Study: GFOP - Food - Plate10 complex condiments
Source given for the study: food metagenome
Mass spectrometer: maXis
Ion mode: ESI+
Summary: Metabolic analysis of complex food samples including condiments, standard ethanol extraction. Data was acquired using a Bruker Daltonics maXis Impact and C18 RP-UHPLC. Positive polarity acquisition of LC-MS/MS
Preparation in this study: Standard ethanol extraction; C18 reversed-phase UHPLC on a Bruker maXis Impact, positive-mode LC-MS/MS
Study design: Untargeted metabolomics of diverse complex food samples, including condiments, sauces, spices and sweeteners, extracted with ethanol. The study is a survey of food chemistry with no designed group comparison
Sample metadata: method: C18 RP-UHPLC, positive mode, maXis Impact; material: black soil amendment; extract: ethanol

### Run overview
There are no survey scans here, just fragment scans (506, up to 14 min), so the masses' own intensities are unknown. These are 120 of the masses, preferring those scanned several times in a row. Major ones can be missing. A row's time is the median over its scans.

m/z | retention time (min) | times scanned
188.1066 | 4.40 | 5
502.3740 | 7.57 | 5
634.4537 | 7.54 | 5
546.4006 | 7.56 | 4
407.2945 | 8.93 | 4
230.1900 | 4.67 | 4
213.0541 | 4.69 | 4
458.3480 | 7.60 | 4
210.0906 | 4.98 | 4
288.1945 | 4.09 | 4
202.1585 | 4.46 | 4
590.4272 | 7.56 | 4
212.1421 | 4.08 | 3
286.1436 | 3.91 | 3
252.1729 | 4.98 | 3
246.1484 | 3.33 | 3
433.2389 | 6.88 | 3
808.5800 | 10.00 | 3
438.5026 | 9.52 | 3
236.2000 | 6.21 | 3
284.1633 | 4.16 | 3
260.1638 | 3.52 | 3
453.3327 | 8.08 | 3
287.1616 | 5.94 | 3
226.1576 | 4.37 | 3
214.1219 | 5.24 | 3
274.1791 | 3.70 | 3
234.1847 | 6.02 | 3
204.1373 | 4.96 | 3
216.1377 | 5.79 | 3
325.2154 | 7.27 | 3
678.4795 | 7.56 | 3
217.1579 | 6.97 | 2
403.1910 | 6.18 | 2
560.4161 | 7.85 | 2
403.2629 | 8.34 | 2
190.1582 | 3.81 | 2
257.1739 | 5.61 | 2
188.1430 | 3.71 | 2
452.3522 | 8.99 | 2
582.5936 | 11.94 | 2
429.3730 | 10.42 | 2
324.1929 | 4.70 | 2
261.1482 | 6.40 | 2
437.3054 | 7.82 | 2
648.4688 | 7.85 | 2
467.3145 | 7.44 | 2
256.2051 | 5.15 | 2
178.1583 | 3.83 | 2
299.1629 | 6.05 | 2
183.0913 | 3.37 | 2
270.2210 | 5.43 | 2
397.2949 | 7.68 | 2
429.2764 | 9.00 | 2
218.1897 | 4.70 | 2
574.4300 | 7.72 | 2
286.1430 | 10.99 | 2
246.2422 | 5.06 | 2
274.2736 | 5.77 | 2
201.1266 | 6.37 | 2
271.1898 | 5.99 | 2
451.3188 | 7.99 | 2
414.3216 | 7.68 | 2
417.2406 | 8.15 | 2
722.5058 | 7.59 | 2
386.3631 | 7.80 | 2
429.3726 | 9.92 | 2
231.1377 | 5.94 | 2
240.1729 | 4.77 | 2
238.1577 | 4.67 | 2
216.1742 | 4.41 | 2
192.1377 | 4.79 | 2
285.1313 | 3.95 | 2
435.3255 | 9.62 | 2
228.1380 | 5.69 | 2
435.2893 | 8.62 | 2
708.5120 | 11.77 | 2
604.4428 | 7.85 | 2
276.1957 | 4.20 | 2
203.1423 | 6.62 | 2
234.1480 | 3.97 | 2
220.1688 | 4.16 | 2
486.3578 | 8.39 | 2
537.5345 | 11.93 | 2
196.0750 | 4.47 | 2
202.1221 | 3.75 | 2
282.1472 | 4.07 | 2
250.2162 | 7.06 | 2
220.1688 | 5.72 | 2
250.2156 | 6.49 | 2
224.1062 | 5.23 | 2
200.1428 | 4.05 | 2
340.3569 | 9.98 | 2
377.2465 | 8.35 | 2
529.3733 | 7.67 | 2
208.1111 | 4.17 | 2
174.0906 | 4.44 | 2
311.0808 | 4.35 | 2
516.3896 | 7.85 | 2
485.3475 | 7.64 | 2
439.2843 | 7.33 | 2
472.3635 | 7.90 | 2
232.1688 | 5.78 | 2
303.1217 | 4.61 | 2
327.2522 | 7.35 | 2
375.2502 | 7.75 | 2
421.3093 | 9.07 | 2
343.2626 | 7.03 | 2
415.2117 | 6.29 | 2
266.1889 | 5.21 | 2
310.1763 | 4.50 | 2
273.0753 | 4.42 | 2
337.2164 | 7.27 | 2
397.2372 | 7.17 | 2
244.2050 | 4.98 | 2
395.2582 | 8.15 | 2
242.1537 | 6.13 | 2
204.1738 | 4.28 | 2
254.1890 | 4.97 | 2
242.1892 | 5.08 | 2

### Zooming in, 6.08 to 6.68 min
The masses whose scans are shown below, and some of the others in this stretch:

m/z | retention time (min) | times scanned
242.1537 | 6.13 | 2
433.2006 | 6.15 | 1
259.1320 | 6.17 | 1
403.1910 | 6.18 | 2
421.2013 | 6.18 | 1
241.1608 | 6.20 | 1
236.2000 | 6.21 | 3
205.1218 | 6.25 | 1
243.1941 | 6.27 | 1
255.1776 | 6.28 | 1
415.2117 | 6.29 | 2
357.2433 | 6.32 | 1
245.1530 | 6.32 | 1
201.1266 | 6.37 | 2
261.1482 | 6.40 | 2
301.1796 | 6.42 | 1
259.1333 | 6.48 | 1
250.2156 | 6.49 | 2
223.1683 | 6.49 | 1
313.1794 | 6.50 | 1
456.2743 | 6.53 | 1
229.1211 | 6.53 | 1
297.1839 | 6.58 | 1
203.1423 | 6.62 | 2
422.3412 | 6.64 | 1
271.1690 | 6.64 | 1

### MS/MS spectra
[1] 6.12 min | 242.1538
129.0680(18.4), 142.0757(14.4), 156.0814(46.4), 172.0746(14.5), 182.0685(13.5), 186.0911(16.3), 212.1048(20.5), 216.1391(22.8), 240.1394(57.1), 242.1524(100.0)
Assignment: Ion formula C16H20NO+; adduct and structure open.

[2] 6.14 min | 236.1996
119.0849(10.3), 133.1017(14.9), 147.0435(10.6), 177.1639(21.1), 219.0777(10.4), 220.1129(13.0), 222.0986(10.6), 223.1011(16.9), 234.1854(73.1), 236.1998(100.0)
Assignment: Tentative composition C15H26NO+. This scan alone may not settle the call.

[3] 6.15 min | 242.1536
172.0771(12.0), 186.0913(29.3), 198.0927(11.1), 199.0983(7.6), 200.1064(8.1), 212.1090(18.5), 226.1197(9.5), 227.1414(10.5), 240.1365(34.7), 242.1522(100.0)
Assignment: Tentative composition C16H20NO+.

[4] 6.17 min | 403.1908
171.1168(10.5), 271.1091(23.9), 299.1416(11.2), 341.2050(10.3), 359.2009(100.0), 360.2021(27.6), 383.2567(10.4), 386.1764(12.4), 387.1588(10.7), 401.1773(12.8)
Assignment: Tentative composition C26H27O4+. This ion alone may not settle the call.
Fragment ions: 387.1588: C25H23O4+ (CH4 lost); 359.2009: C25H27O2+ (CO2 lost); 299.1416: C22H19O+; 171.1168: C13H15+

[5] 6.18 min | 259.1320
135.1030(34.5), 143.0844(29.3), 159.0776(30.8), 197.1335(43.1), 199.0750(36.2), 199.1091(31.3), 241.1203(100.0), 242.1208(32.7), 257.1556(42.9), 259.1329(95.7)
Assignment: Tentative composition C16H19O3+.

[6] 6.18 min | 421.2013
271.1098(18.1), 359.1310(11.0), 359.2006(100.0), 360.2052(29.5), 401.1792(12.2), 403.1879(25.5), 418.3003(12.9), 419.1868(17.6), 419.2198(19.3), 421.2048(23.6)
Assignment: Tentative composition C26H29O5+.

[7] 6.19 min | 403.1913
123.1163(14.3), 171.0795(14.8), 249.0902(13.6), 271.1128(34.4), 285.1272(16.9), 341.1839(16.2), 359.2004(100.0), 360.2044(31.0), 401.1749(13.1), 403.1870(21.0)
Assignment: Tentative composition C26H27O4+. This ion alone may not settle the call.
Fragment ions: 403.1870: C26H27O4+ (precursor); 359.2004: C25H27O2+ (CO2 lost); 285.1272: C21H17O+; 271.1128: C20H15O+; 249.0902: C17H13O2+; 171.0795: C12H11O+; 123.1163: C9H15+

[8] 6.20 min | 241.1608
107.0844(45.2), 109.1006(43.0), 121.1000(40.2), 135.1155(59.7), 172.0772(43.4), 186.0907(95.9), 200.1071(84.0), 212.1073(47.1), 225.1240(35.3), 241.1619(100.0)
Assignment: Low-mass fragments fit 109.1006 C8H13+.

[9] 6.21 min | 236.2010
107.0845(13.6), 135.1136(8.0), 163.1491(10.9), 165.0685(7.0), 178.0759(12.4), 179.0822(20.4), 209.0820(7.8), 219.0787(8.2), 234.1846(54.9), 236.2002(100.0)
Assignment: Tentative composition C15H26NO+.

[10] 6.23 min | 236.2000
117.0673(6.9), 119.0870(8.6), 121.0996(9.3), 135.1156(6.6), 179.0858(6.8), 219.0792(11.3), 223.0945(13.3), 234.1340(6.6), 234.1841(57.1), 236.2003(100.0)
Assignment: Tentative composition C15H26NO+. This scan alone may not settle the call.

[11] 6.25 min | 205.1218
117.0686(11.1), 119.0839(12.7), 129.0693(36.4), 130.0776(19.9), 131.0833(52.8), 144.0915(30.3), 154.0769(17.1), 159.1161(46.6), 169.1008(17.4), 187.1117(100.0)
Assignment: Tentative composition C13H17O2+. The call may need more than this one scan.
Fragment ions: 187.1117: C13H15O+ (H2O lost); 169.1008: C13H13+ (2 H2O lost); 159.1161: C12H15+ (CH2O2 lost); 154.0769: C12H10+•; 130.0776: C10H10+•; 129.0693: C10H9+ (C3H8O2 lost)

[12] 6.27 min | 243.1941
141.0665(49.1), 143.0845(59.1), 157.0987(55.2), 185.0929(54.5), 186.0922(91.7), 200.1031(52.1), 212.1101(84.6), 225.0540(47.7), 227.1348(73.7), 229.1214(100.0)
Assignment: Unassigned.

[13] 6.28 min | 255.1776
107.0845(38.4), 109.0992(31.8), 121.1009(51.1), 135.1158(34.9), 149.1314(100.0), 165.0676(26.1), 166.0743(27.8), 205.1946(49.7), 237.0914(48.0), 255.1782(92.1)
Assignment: Low-mass fragments fit 121.1009 C9H13+. Candidate ion formulas, none certain: C15H27OS+, score 0.22.

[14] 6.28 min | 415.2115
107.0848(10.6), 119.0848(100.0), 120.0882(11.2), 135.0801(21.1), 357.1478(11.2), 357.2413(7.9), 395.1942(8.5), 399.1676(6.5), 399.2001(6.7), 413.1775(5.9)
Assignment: Ion C24H31O6+, likely [M+H]+ of C24H30O6; structure open.
Candidates for C24H30O6 [M+H]+, with the chance of each: Dimethyldibenzylidene sorbitol, Cc1ccc(C2OC3COC(c4ccc(C)c(C)c4)OC3C(C(O)CO)O2)cc1C 19%; CCc1ccc(C2OC3COC(c4ccc(CC)cc4)OC3C(C(O)CO)O2)cc1 11%; Austinoneol, C=C1C2(C)CC3=C(C)C4(C=CC(=O)OC4(C)C)CCC3(C)C1(C(=O)OC)C(=O)C2O 4%; none of these 66%
Fragment ions: 135.0801: C9H11O+; 119.0848: C9H11+; 107.0848: C8H11+

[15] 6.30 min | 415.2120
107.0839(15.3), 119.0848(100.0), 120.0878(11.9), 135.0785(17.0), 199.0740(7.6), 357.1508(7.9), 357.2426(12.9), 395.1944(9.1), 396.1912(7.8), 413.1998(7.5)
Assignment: Ion formula C24H31O6+; adduct and structure open.
Fragment ions: 199.0740: C13H11O2+; 119.0848: C9H11+

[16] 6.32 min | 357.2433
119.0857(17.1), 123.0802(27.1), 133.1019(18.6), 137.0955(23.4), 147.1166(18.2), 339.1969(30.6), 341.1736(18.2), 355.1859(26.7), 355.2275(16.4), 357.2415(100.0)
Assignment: Tentative composition C23H33O3+.

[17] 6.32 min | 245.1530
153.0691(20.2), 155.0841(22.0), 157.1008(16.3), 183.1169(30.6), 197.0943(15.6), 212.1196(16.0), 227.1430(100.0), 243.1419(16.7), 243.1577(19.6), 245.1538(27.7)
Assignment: Ion formula C16H21O2+; adduct and structure open.

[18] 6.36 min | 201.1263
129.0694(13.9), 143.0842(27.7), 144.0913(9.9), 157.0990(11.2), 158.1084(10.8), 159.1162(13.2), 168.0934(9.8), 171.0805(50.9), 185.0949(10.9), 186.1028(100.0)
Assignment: Ion formula C14H17O+; adduct and structure open.
Candidates for C14H18O2 [M+H-H2O]+, with the chance of each: Pterosin B, Cc1cc2c(c(C)c1CCO)C(=O)C(C)C2 19%; Cc1cc2c(c(C)c1CO)C(=O)C(C)(C)C2 (in silico) 7%; none of these 74%
Fragment ions: 186.1028: C13H14O+•; 185.0949: C13H13O+ (CH4 lost); 171.0805: C12H11O+ (C2H6 lost); 159.1162: C12H15+ (C2H2O lost); 158.1084: C12H14+•; 129.0694: C10H9+ (C4H8O lost)

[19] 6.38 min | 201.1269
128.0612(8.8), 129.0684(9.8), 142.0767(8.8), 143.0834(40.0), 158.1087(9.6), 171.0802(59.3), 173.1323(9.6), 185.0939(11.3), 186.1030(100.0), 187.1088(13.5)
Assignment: Ion formula C14H17O+; adduct and structure open.
Candidates for C14H18O2 [M+H-H2O]+, with the chance of each: Pterosin B, Cc1cc2c(c(C)c1CCO)C(=O)C(C)C2 19%; Cc1cc2c(c(C)c1CO)C(=O)C(C)(C)C2 (in silico) 7%; none of these 74%
Fragment ions: 186.1030: C13H14O+•; 173.1323: C13H17+ (CO lost); 171.0802: C12H11O+ (C2H6 lost)

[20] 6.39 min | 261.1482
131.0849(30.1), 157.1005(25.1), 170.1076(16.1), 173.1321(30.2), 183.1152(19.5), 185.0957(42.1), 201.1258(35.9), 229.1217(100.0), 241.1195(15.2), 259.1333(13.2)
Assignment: Ion C16H21O3+, likely [M+H]+ of C16H20O3; structure open.
Fragment ions: 229.1217: C15H17O2+ (CH4O lost); 185.0957: C13H13O+ (C3H8O2 lost); 173.1321: C13H17+ (C3H4O3 lost); 157.1005: C12H13+; 131.0849: C10H11+

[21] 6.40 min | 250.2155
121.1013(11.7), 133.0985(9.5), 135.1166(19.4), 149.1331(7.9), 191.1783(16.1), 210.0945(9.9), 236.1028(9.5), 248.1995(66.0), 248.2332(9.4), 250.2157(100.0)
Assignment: Low-mass fragments fit 149.1331 C11H17+, 135.1166 C10H15+, 121.1013 C9H13+. Candidate ion formulas, none certain: C16H28NO+, score 0.32.

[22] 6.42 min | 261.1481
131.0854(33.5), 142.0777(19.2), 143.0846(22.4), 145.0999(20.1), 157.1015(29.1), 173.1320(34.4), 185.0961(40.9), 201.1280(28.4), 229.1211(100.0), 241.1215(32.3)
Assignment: Ion formula C16H21O3+; adduct and structure open.
Fragment ions: 229.1211: C15H17O2+ (CH4O lost); 201.1280: C14H17O+ (C2H4O2 lost); 185.0961: C13H13O+ (C3H8O2 lost); 173.1320: C13H17+ (C3H4O3 lost); 157.1015: C12H13+; 143.0846: C11H11+; 142.0777: C11H10+•; 131.0854: C10H11+

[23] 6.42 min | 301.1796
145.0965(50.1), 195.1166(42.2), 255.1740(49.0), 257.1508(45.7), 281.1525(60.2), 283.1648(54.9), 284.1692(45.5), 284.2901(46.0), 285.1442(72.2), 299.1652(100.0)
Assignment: Ion formula C19H25O3+; adduct and structure open.

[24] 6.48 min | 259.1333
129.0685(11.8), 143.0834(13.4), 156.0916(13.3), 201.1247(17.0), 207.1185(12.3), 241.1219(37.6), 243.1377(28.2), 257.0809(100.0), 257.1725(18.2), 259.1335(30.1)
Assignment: Tentative composition C16H19O3+.

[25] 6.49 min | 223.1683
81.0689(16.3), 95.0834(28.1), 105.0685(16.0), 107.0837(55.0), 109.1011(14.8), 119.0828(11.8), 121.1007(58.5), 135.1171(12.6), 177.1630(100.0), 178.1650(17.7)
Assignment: Tentative composition C14H23O2+. The call may need more than this one scan.
Fragment ions: 177.1630: C13H21+ (CH2O2 lost); 135.1171: C10H15+ (C4H8O2 lost); 121.1007: C9H13+; 109.1011: C8H13+; 81.0689: C6H9+

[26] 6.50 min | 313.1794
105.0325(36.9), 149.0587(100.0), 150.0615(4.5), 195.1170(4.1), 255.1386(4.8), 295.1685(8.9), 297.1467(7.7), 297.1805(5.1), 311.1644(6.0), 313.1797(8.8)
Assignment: Ion formula C20H25O3+; adduct and structure open.
Fragment ions: 313.1797: C20H25O3+ (precursor); 297.1467: C19H21O3+ (CH4 lost); 295.1685: C20H23O2+ (H2O lost); 255.1386: C17H19O2+ (C3H6O lost); 195.1170: C15H15+; 149.0587: C9H9O2+; 105.0325: C7H5O+

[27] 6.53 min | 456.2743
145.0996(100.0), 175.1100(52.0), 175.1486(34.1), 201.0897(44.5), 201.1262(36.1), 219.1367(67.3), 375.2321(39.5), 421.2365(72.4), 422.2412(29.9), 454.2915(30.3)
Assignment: Mass differences fit H2O + NH3 to 421.2365.

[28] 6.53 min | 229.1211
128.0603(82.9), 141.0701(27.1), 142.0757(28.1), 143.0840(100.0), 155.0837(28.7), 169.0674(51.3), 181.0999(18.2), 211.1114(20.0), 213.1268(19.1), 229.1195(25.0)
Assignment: Tentative composition C15H17O2+. The call may need more than this one scan.

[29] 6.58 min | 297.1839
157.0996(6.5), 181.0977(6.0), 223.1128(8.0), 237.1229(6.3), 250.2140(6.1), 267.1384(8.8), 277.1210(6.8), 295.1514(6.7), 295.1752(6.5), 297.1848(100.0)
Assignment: Tentative composition C20H25O2+.

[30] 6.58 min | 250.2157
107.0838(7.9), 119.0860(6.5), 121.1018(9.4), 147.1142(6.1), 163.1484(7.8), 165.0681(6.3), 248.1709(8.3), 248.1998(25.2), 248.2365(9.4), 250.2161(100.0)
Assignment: Tentative composition C16H28NO+.

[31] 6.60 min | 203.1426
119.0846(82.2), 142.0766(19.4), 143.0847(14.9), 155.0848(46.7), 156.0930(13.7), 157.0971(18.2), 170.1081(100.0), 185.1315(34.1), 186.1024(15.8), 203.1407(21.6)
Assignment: Ion formula C14H19O+; adduct and structure open.
Fragment ions: 185.1315: C14H17+ (H2O lost); 170.1081: C13H14+•; 156.0930: C12H12+•; 155.0848: C12H11+; 143.0847: C11H11+ (C3H8O lost); 142.0766: C11H10+•; 119.0846: C9H11+ (C5H8O lost)

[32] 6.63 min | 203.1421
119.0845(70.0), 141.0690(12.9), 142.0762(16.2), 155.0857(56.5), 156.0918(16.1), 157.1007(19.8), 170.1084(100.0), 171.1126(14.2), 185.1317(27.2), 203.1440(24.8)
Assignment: Ion C14H19O+, likely [M+H]+ of C14H18O; structure open.
Fragment ions: 203.1440: C14H19O+ (precursor); 185.1317: C14H17+ (H2O lost); 170.1084: C13H14+•; 157.1007: C12H13+ (C2H6O lost); 155.0857: C12H11+; 141.0690: C11H9+; 119.0845: C9H11+ (C5H8O lost)

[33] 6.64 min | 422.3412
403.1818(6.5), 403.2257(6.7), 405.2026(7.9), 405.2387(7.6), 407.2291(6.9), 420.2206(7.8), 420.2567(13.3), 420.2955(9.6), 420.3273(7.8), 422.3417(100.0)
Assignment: No annotation.

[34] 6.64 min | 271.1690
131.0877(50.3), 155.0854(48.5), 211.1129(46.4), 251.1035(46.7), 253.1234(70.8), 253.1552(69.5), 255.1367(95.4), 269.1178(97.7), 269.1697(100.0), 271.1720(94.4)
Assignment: Tentative composition C18H23O2+.

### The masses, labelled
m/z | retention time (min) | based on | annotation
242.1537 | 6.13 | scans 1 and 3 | probably C16H20NO+
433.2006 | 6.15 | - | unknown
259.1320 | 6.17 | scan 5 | tentatively C16H19O3+
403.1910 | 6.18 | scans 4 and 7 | tentatively C26H27O4+
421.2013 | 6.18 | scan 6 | tentatively C26H29O5+
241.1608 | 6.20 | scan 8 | unknown
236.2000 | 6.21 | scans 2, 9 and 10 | tentatively C15H26NO+
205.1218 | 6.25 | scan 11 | tentatively C13H17O2+
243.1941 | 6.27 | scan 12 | unknown
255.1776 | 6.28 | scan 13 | unknown
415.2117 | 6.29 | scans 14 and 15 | probably C24H30O6 [M+H]+
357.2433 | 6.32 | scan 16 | tentatively C23H33O3+
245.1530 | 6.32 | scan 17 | probably C16H21O2+
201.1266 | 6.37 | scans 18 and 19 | C14H17O+
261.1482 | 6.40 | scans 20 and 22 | probably C16H20O3 [M+H]+
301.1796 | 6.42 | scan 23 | probably C19H25O3+
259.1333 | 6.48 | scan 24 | tentatively C16H19O3+
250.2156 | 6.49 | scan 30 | tentatively C16H28NO+
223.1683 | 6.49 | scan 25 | tentatively C14H23O2+
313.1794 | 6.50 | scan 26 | C20H25O3+
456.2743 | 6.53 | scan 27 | unknown
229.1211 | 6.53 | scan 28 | tentatively C15H17O2+
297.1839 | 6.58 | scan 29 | tentatively C20H25O2+
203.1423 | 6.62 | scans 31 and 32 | probably C14H18O [M+H]+
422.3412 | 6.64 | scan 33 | unknown
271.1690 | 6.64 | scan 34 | tentatively C18H23O2+